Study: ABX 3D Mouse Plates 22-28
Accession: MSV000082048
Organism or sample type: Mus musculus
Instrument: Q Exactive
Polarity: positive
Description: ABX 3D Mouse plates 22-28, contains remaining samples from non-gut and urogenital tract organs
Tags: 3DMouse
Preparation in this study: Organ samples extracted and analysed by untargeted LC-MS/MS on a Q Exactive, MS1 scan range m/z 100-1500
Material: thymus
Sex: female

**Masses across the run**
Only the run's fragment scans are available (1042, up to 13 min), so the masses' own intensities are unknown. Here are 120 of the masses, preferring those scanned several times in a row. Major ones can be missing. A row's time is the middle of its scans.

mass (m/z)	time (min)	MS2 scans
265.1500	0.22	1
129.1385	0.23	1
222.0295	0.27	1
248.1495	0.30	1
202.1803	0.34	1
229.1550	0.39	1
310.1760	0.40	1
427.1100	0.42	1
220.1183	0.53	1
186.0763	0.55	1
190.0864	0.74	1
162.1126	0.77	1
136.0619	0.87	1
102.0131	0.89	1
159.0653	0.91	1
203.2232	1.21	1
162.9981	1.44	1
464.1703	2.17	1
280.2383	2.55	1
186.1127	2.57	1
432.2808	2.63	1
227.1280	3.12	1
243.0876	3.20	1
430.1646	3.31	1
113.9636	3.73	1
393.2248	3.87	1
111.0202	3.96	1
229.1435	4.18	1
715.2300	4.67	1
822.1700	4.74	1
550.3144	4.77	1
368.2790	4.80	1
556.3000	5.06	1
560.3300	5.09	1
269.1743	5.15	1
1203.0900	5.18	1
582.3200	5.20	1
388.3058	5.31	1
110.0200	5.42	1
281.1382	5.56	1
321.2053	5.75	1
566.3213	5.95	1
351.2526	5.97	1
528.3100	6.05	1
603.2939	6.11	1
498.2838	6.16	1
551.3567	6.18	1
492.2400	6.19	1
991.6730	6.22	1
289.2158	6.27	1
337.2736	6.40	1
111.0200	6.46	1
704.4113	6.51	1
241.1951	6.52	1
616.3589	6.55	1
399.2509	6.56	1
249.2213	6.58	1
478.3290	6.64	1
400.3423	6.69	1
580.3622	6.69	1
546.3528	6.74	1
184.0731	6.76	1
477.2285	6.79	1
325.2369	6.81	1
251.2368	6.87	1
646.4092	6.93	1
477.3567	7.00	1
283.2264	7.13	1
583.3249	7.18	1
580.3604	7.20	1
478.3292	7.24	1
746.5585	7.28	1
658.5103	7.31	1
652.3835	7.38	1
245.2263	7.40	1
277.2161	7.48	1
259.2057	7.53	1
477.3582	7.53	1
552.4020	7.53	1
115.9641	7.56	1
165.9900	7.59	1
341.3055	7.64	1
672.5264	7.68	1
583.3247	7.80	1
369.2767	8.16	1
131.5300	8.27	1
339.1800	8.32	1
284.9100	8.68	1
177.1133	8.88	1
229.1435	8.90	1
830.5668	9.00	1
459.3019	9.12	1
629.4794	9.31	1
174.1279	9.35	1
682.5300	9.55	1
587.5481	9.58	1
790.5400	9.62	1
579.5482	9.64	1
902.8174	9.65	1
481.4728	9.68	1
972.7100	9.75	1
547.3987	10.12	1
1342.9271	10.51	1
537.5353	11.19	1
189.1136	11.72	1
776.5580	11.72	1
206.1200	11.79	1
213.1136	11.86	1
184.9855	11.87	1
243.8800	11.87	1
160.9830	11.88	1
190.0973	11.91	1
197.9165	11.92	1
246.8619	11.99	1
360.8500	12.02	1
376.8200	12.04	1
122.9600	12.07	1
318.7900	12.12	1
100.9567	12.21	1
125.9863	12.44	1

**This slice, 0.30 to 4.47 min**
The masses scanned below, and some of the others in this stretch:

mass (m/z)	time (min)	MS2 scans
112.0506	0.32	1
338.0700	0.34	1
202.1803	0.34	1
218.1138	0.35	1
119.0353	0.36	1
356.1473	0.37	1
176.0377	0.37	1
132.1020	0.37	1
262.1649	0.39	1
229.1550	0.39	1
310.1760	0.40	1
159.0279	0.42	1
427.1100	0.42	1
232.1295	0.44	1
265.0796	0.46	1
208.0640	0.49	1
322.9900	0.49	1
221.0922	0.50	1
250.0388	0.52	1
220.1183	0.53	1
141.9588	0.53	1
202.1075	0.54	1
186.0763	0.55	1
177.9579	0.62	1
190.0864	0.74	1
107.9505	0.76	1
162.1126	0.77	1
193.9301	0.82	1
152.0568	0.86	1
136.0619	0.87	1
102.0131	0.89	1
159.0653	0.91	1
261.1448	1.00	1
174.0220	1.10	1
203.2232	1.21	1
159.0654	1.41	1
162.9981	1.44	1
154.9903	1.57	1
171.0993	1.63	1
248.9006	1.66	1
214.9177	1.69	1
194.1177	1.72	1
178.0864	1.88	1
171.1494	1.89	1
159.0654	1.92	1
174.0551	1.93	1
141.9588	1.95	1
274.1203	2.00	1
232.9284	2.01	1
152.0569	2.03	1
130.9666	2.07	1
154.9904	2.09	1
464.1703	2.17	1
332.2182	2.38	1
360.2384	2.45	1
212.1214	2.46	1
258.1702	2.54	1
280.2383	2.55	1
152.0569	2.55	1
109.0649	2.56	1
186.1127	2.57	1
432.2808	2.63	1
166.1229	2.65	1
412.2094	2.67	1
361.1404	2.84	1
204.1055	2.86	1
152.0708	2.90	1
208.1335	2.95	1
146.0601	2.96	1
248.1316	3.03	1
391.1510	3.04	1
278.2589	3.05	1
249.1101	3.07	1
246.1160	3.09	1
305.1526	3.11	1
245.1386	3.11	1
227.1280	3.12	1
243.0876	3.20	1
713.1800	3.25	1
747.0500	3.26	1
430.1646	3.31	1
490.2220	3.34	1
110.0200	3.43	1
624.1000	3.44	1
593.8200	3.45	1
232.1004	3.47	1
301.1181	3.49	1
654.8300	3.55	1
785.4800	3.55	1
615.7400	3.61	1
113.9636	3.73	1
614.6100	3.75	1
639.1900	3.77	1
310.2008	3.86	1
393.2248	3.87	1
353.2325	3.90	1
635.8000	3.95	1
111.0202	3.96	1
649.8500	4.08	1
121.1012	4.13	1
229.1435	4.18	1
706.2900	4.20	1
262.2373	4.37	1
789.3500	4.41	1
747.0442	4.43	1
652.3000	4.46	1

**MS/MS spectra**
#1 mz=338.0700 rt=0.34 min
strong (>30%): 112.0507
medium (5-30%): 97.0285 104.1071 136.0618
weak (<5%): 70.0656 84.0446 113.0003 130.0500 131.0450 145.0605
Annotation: By mass alone: 136.0618 C5H6N5+, 112.0507 C4H6N3O+, 104.1071 C5H14NO+, 97.0285 C5H5O2+. Possible markers: 136.0618 (protonated adenine). Candidate ion formulas, none certain: C10H13N5NaO7+, score 0.11.

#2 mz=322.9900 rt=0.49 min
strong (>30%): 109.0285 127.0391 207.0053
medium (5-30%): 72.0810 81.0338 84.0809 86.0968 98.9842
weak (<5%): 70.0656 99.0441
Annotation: By mass alone: 109.0285 C6H5O2+, 86.0968 C5H12N+, 84.0809 C5H10N+, 81.0338 C5H5O+, 72.0810 C4H10N+. Candidate ion formulas, none certain: C10H8KN2O8+, score 0.10.

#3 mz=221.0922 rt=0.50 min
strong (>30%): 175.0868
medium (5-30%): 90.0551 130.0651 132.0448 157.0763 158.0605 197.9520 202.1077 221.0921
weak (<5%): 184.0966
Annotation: [M+H]+ of C11H12N2O3; best candidate, uncertain: Oxindolylalanine, NC(CC1C(=O)Nc2ccccc21)C(=O)O. Estimated probability 0.62.
Structure candidates for C11H12N2O3 [M+H]+, most likely first: Oxindolylalanine, NC(CC1C(=O)Nc2ccccc21)C(=O)O (62%) | O=C(O)C1CC2c3ccccc3NOC2N1 (4%) | 2-(3-amino-2-oxo-3,4-dihydro-1H-quinolin-4-yl)acetic acid, NC1C(=O)Nc2ccccc2C1CC(=O)O (4%) | O=C(O)C1CC2(O)c3ccccc3NC2N1 (3%) | not listed (27%)
Peak assignments: 90.0551 C3H8NO2+ | 130.0651 C9H8N+ | 132.0448 C8H6NO+ | 157.0763 C10H9N2+ | 158.0605 C10H8NO+ | 175.0868 C10H11N2O+ | 221.0921 precursor

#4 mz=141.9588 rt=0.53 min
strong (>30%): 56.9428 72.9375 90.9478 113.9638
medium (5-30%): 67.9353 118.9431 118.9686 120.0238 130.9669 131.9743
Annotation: Likely inorganic or metal-containing ion. Estimated probability 0.80.

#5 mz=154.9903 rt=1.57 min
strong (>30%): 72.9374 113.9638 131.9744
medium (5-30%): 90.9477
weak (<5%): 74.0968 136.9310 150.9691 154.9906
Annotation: Likely inorganic or metal-containing ion. Estimated probability 0.80.

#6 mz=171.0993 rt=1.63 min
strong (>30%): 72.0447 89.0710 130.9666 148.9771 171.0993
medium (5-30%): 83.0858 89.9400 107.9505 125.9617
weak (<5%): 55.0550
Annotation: Unknown.

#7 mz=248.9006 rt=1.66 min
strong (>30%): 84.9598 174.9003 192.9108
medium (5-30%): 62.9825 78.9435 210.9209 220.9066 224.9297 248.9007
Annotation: Likely inorganic or metal-containing ion. Estimated probability 0.80.

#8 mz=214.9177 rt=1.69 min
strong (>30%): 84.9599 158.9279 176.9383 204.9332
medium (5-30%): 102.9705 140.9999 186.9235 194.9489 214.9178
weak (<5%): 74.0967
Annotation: Likely inorganic or metal-containing ion. Estimated probability 0.80.

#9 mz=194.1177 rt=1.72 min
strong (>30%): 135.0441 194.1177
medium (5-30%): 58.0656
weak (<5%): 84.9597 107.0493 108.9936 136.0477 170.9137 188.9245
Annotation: [M]+ of C11H16NO2; best candidate, uncertain: (4-carboxyphenyl)methyl-trimethylazanium, C[N+](C)(C)Cc1ccc(C(=O)O)cc1. Estimated probability 0.58.
Structure candidates for C11H16NO2 [M]+, most likely first: (4-carboxyphenyl)methyl-trimethylazanium, C[N+](C)(C)Cc1ccc(C(=O)O)cc1 (58%) | (3-carboxyphenyl)methyl-trimethylazanium, C[N+](C)(C)Cc1cccc(C(=O)O)c1 (6%) | not listed (36%)
Peak assignments: 58.0656 C3H8N+ | 107.0493 C7H7O+ | 135.0441 C8H7O2+ | 194.1177 precursor

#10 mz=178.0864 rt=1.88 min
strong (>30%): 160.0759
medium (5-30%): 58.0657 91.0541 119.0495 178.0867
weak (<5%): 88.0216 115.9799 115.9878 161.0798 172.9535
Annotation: [M+H]+ of C10H11NO2, probably 5-Hydroxytryptophol, OCCc1c[nH]c2ccc(O)cc12. Estimated probability 0.74.
Structure candidates for C10H11NO2 [M+H]+, most likely first: 5-Hydroxytryptophol, OCCc1c[nH]c2ccc(O)cc12 (74%) | not listed (26%)
Peak assignments: 58.0657 C3H8N+ | 91.0541 C7H7+ | 119.0495 C8H7O+ | 160.0759 C10H10NO+ | 178.0867 precursor

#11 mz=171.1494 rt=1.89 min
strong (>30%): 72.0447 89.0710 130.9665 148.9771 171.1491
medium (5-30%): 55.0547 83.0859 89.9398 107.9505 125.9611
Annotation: Best ion formula, uncertain: C9H19N2O+. Estimated probability 0.86.
Peak assignments: 55.0547 C4H7+ | 72.0447 C3H6NO+ | 83.0859 C6H11+ | 89.0710 C3H9N2O+ | 171.1491 precursor

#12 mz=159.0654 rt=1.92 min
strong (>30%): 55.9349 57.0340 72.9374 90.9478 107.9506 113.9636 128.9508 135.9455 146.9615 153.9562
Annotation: Best ion formula, uncertain: C7H11O4+. A better scan would help confirm this. Some main peaks are unassigned, so the spectrum may be mixed.

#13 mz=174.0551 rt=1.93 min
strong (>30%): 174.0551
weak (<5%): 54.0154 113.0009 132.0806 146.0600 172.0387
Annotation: The ion is C10H8NO2+. A better scan would help confirm this.

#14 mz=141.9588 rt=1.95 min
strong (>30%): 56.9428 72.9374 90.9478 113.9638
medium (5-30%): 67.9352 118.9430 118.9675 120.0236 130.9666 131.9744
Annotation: Likely inorganic or metal-containing ion. Estimated probability 0.80.

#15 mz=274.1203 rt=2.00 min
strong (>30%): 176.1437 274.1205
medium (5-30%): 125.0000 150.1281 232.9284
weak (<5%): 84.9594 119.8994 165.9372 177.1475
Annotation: Losses from the precursor: H3PO4 to 176.1437. By mass alone: 150.1281 C10H16N+. Candidate ion formulas, none certain: C12H21NO4P+, score 0.42.

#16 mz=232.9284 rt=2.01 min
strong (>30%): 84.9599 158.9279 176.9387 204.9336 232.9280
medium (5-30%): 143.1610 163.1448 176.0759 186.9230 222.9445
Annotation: Likely inorganic or metal-containing ion. Estimated probability 0.80.

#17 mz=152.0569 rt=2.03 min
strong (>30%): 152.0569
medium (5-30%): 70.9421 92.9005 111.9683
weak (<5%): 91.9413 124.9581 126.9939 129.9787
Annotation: Likely inorganic or metal-containing ion. Estimated probability 0.80.

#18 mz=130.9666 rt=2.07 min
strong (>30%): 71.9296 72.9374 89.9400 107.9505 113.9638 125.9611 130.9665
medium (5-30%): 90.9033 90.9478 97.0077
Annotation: Reads as iron adduct ion (FeC2H5NO2+). Estimated probability 0.97.

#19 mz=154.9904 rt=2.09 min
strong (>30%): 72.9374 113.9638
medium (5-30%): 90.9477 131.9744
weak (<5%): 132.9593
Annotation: Likely inorganic or metal-containing ion. Estimated probability 0.80.

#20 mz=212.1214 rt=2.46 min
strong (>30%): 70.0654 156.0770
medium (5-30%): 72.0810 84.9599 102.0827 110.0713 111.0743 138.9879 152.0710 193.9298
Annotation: By mass alone: 110.0713 C5H8N3+, 72.0810 C4H10N+, 70.0654 C4H8N+. Possible markers: 110.0713 (histidine immonium), 70.0654 (proline immonium).

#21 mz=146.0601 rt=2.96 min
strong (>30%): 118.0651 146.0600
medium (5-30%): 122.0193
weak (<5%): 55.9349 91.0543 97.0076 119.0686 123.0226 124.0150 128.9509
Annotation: The ion is C9H8NO+. Estimated probability 1.00. Class: Indoles and derivatives.
Peak assignments: 91.0543 C7H7+ | 118.0651 C8H8N+ | 146.0600 precursor

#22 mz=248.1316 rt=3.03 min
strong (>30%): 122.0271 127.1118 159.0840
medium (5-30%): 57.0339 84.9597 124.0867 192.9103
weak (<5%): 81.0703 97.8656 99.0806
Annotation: Likely formula C11H21NO3S ([M+H]+, ion C11H22NO3S+). Estimated probability 0.98. Class: Carboxylic acids and derivatives.
Structure candidates for C11H21NO3S [M+H]+, most likely first: CCCCCC(=O)CCSCC(N)C(=O)O (in silico) (10%) | not listed (90%)
Peak assignments: 57.0339 C3H5O+ | 81.0703 C6H9+ | 99.0806 C6H11O+ | 122.0271 C3H8NO2S+ | 127.1118 C8H15O+ | 159.0840 C8H15OS+

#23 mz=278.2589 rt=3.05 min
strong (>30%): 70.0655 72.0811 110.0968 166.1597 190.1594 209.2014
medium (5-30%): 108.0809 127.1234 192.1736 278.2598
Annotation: Likely formula C17H31N3 ([M+H]+, ion C17H32N3+). Estimated probability 0.75.
Peak assignments: 70.0655 C4H8N+ | 72.0811 C4H10N+ | 108.0809 C7H10N+ | 110.0968 C7H12N+ | 127.1234 C7H15N2+ | 166.1597 C11H20N+ | 190.1594 C13H20N+ | 209.2014 C13H25N2+ | 278.2598 precursor

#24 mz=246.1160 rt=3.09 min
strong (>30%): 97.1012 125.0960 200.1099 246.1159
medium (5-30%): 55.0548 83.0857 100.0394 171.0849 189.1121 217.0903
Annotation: The ion is C11H20NO3S+. Estimated probability 0.97. Class: Carboxylic acids and derivatives.
Peak assignments: 55.0548 C4H7+ | 83.0857 C6H11+ | 97.1012 C7H13+ | 100.0394 C4H6NO2+ | 125.0960 C8H13O+ | 171.0849 C9H15OS+ | 200.1099 C10H18NOS+ | 217.0903 C10H17O3S+ | 246.1159 precursor

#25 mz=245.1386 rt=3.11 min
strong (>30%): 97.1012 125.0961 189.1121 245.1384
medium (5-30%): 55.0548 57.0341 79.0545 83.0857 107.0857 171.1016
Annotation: The ion is C12H21O5+. Estimated probability 0.99.
Peak assignments: 55.0548 C4H7+ | 57.0341 C3H5O+ | 79.0545 C6H7+ | 83.0857 C6H11+ | 97.1012 C7H13+ | 107.0857 C8H11+ | 125.0961 C8H13O+ | 171.1016 C9H15O3+ | 189.1121 C9H17O4+ | 245.1384 precursor

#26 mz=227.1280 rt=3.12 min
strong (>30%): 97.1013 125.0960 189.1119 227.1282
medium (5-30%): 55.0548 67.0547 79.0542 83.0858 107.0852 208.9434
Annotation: The ion is C12H19O4+. Estimated probability 0.99.
Peak assignments: 55.0548 C4H7+ | 67.0547 C5H7+ | 79.0542 C6H7+ | 83.0858 C6H11+ | 97.1013 C7H13+ | 107.0852 C8H11+ | 125.0960 C8H13O+ | 189.1119 C9H17O4+ | 227.1282 precursor

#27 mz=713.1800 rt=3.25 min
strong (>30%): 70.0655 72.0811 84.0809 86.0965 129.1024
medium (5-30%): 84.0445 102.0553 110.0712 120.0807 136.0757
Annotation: By mass alone: 136.0757 C8H10NO+, 129.1024 C6H13N2O+, 120.0807 C8H10N+, 110.0712 C5H8N3+, 102.0553 C4H8NO2+, 86.0965 C5H12N+, 84.0809 C5H10N+, 84.0445 C4H6NO+, 72.0811 C4H10N+, 70.0655 C4H8N+. Possible markers: 136.0757 (tyrosine immonium), 120.0807 (phenylalanine immonium), 110.0712 (histidine immonium).

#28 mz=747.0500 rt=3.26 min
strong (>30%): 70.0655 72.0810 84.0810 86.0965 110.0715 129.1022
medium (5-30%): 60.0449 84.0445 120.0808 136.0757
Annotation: By mass alone: 136.0757 C8H10NO+, 129.1022 C6H13N2O+, 120.0808 C8H10N+, 110.0715 C5H8N3+, 86.0965 C5H12N+, 84.0810 C5H10N+, 84.0445 C4H6NO+, 72.0810 C4H10N+, 70.0655 C4H8N+, 60.0449 C2H6NO+. Possible markers: 136.0757 (tyrosine immonium), 120.0808 (phenylalanine immonium), 110.0715 (histidine immonium).

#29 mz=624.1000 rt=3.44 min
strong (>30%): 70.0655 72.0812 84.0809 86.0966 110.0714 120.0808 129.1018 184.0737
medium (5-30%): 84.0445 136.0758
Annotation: By mass alone: 136.0758 C8H10NO+, 120.0808 C8H10N+, 110.0714 C5H8N3+, 86.0966 C5H12N+, 84.0809 C5H10N+, 84.0445 C4H6NO+, 72.0812 C4H10N+, 70.0655 C4H8N+. Possible markers: 136.0758 (tyrosine immonium), 120.0808 (phenylalanine immonium), 110.0714 (histidine immonium). Candidate ion formulas, none certain: C17H26N3O22+, score 0.09.

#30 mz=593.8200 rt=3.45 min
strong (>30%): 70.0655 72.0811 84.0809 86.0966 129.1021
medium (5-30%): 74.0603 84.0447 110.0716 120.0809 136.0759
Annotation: By mass alone: 136.0759 C8H10NO+, 120.0809 C8H10N+, 110.0716 C5H8N3+, 86.0966 C5H12N+, 84.0809 C5H10N+, 84.0447 C4H6NO+, 74.0603 C3H8NO+, 72.0811 C4H10N+, 70.0655 C4H8N+. Possible markers: 136.0759 (tyrosine immonium), 110.0716 (histidine immonium), 86.0966 (leucine or isoleucine immonium).

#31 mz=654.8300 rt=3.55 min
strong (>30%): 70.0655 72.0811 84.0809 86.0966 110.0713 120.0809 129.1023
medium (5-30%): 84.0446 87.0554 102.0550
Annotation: By mass alone: 129.1023 C6H13N2O+, 120.0809 C8H10N+, 110.0713 C5H8N3+, 102.0550 C4H8NO2+, 87.0554 C3H7N2O+, 86.0966 C5H12N+, 84.0809 C5H10N+, 84.0446 C4H6NO+, 72.0811 C4H10N+, 70.0655 C4H8N+. Possible markers: 120.0809 (phenylalanine immonium), 110.0713 (histidine immonium), 86.0966 (leucine or isoleucine immonium).

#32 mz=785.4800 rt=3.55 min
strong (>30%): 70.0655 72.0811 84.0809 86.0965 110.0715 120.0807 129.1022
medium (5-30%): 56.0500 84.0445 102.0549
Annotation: By mass alone: 129.1022 C6H13N2O+, 120.0807 C8H10N+, 110.0715 C5H8N3+, 102.0549 C4H8NO2+, 86.0965 C5H12N+, 84.0809 C5H10N+, 84.0445 C4H6NO+, 72.0811 C4H10N+, 70.0655 C4H8N+, 56.0500 C3H6N+. Possible markers: 120.0807 (phenylalanine immonium), 110.0715 (histidine immonium), 86.0965 (leucine or isoleucine immonium).

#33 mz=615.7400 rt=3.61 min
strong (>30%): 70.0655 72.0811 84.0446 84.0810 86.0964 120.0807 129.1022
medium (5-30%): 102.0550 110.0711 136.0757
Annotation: By mass alone: 136.0757 C8H10NO+, 129.1022 C6H13N2O+, 120.0807 C8H10N+, 110.0711 C5H8N3+, 102.0550 C4H8NO2+, 86.0964 C5H12N+, 84.0810 C5H10N+, 84.0446 C4H6NO+, 72.0811 C4H10N+, 70.0655 C4H8N+. Possible markers: 120.0807 (phenylalanine immonium), 110.0711 (histidine immonium), 86.0964 (leucine or isoleucine immonium).

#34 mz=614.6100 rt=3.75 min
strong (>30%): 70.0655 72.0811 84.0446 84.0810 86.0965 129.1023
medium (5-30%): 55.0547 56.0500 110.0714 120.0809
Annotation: By mass alone: 129.1023 C6H13N2O+, 120.0809 C8H10N+, 110.0714 C5H8N3+, 86.0965 C5H12N+, 84.0810 C5H10N+, 84.0446 C4H6NO+, 72.0811 C4H10N+, 70.0655 C4H8N+, 56.0500 C3H6N+, 55.0547 C4H7+. Possible markers: 120.0809 (phenylalanine immonium), 110.0714 (histidine immonium), 86.0965 (leucine or isoleucine immonium).

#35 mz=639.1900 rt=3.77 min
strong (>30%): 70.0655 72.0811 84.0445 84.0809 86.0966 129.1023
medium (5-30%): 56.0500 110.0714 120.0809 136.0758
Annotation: By mass alone: 136.0758 C8H10NO+, 129.1023 C6H13N2O+, 120.0809 C8H10N+, 110.0714 C5H8N3+, 86.0966 C5H12N+, 84.0809 C5H10N+, 84.0445 C4H6NO+, 72.0811 C4H10N+, 70.0655 C4H8N+, 56.0500 C3H6N+. Possible markers: 136.0758 (tyrosine immonium), 120.0809 (phenylalanine immonium), 110.0714 (histidine immonium).

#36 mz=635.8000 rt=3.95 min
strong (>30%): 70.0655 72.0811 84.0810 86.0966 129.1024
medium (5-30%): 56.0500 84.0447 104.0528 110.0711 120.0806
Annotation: By mass alone: 129.1024 C6H13N2O+, 120.0806 C8H10N+, 110.0711 C5H8N3+, 86.0966 C5H12N+, 84.0810 C5H10N+, 84.0447 C4H6NO+, 72.0811 C4H10N+, 70.0655 C4H8N+, 56.0500 C3H6N+. Possible markers: 120.0806 (phenylalanine immonium), 110.0711 (histidine immonium), 84.0810 (lysine or pipecolate immonium).

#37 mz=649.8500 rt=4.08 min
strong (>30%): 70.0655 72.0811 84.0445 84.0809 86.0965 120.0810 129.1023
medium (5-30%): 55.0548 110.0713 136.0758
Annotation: By mass alone: 136.0758 C8H10NO+, 129.1023 C6H13N2O+, 120.0810 C8H10N+, 110.0713 C5H8N3+, 86.0965 C5H12N+, 84.0809 C5H10N+, 84.0445 C4H6NO+, 72.0811 C4H10N+, 70.0655 C4H8N+, 55.0548 C4H7+. Possible markers: 136.0758 (tyrosine immonium), 120.0810 (phenylalanine immonium), 110.0713 (histidine immonium).

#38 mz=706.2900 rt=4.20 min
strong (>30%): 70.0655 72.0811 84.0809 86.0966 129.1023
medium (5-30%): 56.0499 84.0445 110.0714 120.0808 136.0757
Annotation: By mass alone: 136.0757 C8H10NO+, 129.1023 C6H13N2O+, 120.0808 C8H10N+, 110.0714 C5H8N3+, 86.0966 C5H12N+, 84.0809 C5H10N+, 84.0445 C4H6NO+, 72.0811 C4H10N+, 70.0655 C4H8N+, 56.0499 C3H6N+. Possible markers: 120.0808 (phenylalanine immonium), 110.0714 (histidine immonium), 86.0966 (leucine or isoleucine immonium).

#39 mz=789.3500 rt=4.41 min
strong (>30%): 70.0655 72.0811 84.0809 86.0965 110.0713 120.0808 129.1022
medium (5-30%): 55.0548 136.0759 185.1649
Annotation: By mass alone: 136.0759 C8H10NO+, 129.1022 C6H13N2O+, 120.0808 C8H10N+, 110.0713 C5H8N3+, 86.0965 C5H12N+, 84.0809 C5H10N+, 72.0811 C4H10N+, 70.0655 C4H8N+, 55.0548 C4H7+. Possible markers: 120.0808 (phenylalanine immonium), 110.0713 (histidine immonium), 86.0965 (leucine or isoleucine immonium).

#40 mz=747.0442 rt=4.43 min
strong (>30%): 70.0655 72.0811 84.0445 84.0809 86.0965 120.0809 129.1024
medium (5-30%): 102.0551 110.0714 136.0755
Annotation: By mass alone: 129.1024 C6H13N2O+, 120.0809 C8H10N+, 110.0714 C5H8N3+, 102.0551 C4H8NO2+, 86.0965 C5H12N+, 84.0809 C5H10N+, 84.0445 C4H6NO+, 72.0811 C4H10N+, 70.0655 C4H8N+. Possible markers: 120.0809 (phenylalanine immonium), 110.0714 (histidine immonium), 86.0965 (leucine or isoleucine immonium).

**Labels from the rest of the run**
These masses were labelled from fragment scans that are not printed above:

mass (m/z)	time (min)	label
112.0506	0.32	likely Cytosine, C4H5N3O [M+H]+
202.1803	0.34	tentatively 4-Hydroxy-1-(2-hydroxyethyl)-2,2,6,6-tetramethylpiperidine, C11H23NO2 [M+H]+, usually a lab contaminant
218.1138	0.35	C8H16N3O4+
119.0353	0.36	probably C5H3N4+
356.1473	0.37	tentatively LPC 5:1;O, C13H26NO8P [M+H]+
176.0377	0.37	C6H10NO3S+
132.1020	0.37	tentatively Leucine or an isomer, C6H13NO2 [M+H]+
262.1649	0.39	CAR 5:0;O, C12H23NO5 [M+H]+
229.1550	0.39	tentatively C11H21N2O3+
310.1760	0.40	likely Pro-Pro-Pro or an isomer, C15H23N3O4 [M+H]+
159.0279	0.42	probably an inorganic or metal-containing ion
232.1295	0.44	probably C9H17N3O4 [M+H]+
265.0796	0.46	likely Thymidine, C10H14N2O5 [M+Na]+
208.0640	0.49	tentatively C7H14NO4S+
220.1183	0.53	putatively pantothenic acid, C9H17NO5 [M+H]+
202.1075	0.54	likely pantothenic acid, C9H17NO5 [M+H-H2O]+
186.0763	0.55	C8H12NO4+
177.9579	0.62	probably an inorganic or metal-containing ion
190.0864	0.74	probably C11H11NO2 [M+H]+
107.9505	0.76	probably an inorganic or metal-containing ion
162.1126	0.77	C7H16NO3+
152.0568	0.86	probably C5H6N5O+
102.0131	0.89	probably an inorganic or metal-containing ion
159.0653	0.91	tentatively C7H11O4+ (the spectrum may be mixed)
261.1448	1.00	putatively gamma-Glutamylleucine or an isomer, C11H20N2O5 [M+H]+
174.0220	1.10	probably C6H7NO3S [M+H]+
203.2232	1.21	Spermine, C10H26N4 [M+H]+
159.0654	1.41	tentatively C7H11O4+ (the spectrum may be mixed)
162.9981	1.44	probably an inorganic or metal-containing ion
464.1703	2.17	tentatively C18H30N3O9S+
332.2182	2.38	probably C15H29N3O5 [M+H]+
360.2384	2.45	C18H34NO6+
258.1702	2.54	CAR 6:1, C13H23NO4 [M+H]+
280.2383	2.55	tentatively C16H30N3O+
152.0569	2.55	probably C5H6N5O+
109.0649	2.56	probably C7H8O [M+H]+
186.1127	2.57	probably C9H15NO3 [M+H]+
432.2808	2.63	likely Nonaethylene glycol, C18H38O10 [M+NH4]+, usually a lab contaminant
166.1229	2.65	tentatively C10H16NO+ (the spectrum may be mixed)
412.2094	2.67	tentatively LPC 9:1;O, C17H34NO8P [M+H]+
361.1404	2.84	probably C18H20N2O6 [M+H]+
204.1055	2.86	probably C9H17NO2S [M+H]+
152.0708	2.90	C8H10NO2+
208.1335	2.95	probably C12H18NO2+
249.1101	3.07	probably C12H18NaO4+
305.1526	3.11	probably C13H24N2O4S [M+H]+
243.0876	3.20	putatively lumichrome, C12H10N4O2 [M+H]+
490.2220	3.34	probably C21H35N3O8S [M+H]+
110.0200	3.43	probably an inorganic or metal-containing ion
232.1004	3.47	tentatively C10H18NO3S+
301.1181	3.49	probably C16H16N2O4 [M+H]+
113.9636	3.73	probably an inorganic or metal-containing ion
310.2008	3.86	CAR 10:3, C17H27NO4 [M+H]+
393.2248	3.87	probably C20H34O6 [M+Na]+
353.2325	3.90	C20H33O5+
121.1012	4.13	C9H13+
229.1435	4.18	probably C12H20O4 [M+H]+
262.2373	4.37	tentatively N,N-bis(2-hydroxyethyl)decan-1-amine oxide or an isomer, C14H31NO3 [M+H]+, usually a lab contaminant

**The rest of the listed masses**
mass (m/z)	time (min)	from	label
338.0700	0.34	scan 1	unlabelled
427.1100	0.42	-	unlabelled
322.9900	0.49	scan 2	unlabelled
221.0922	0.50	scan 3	tentatively Oxindolylalanine, C11H12N2O3 [M+H]+
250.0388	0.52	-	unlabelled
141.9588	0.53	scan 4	probably an inorganic or metal-containing ion
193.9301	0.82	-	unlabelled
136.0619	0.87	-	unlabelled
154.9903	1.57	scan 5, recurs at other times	probably an inorganic or metal-containing ion (perhaps background, or a peak's tail)
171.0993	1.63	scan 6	unlabelled
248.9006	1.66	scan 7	probably an inorganic or metal-containing ion
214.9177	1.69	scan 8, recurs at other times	probably an inorganic or metal-containing ion (perhaps background, or a peak's tail)
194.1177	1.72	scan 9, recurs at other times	tentatively (4-carboxyphenyl)methyl-trimethylazanium, C11H16NO2 [M]+, usually a lab contaminant (perhaps background, or a peak's tail)
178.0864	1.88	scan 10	likely 5-Hydroxytryptophol, C10H11NO2 [M+H]+
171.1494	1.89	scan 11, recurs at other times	tentatively C9H19N2O+ (perhaps background, or a peak's tail)
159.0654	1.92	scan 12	tentatively C7H11O4+ (the spectrum may be mixed)
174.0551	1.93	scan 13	probably C10H8NO2+
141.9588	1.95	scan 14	probably an inorganic or metal-containing ion
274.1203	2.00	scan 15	unlabelled
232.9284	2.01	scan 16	probably an inorganic or metal-containing ion
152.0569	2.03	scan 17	probably an inorganic or metal-containing ion
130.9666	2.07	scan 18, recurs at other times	probably an iron adduct ion (perhaps background, or a peak's tail)
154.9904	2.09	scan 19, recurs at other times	probably an inorganic or metal-containing ion (perhaps background, or a peak's tail)
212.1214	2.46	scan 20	unlabelled
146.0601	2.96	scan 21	C9H8NO+
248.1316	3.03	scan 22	probably C11H21NO3S [M+H]+
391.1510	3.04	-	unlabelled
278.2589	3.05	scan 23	probably C17H31N3 [M+H]+
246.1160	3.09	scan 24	C11H20NO3S+
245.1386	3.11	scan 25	C12H21O5+
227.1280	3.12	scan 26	C12H19O4+
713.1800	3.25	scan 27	unlabelled
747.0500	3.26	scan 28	unlabelled
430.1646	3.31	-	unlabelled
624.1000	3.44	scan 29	unlabelled
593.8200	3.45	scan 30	unlabelled
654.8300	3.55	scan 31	unlabelled
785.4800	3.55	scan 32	unlabelled
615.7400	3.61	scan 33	unlabelled
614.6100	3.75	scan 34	unlabelled
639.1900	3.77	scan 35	unlabelled
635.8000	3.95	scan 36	unlabelled
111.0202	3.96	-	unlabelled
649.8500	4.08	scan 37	unlabelled
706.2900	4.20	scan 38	unlabelled
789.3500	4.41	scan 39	unlabelled
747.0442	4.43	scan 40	unlabelled
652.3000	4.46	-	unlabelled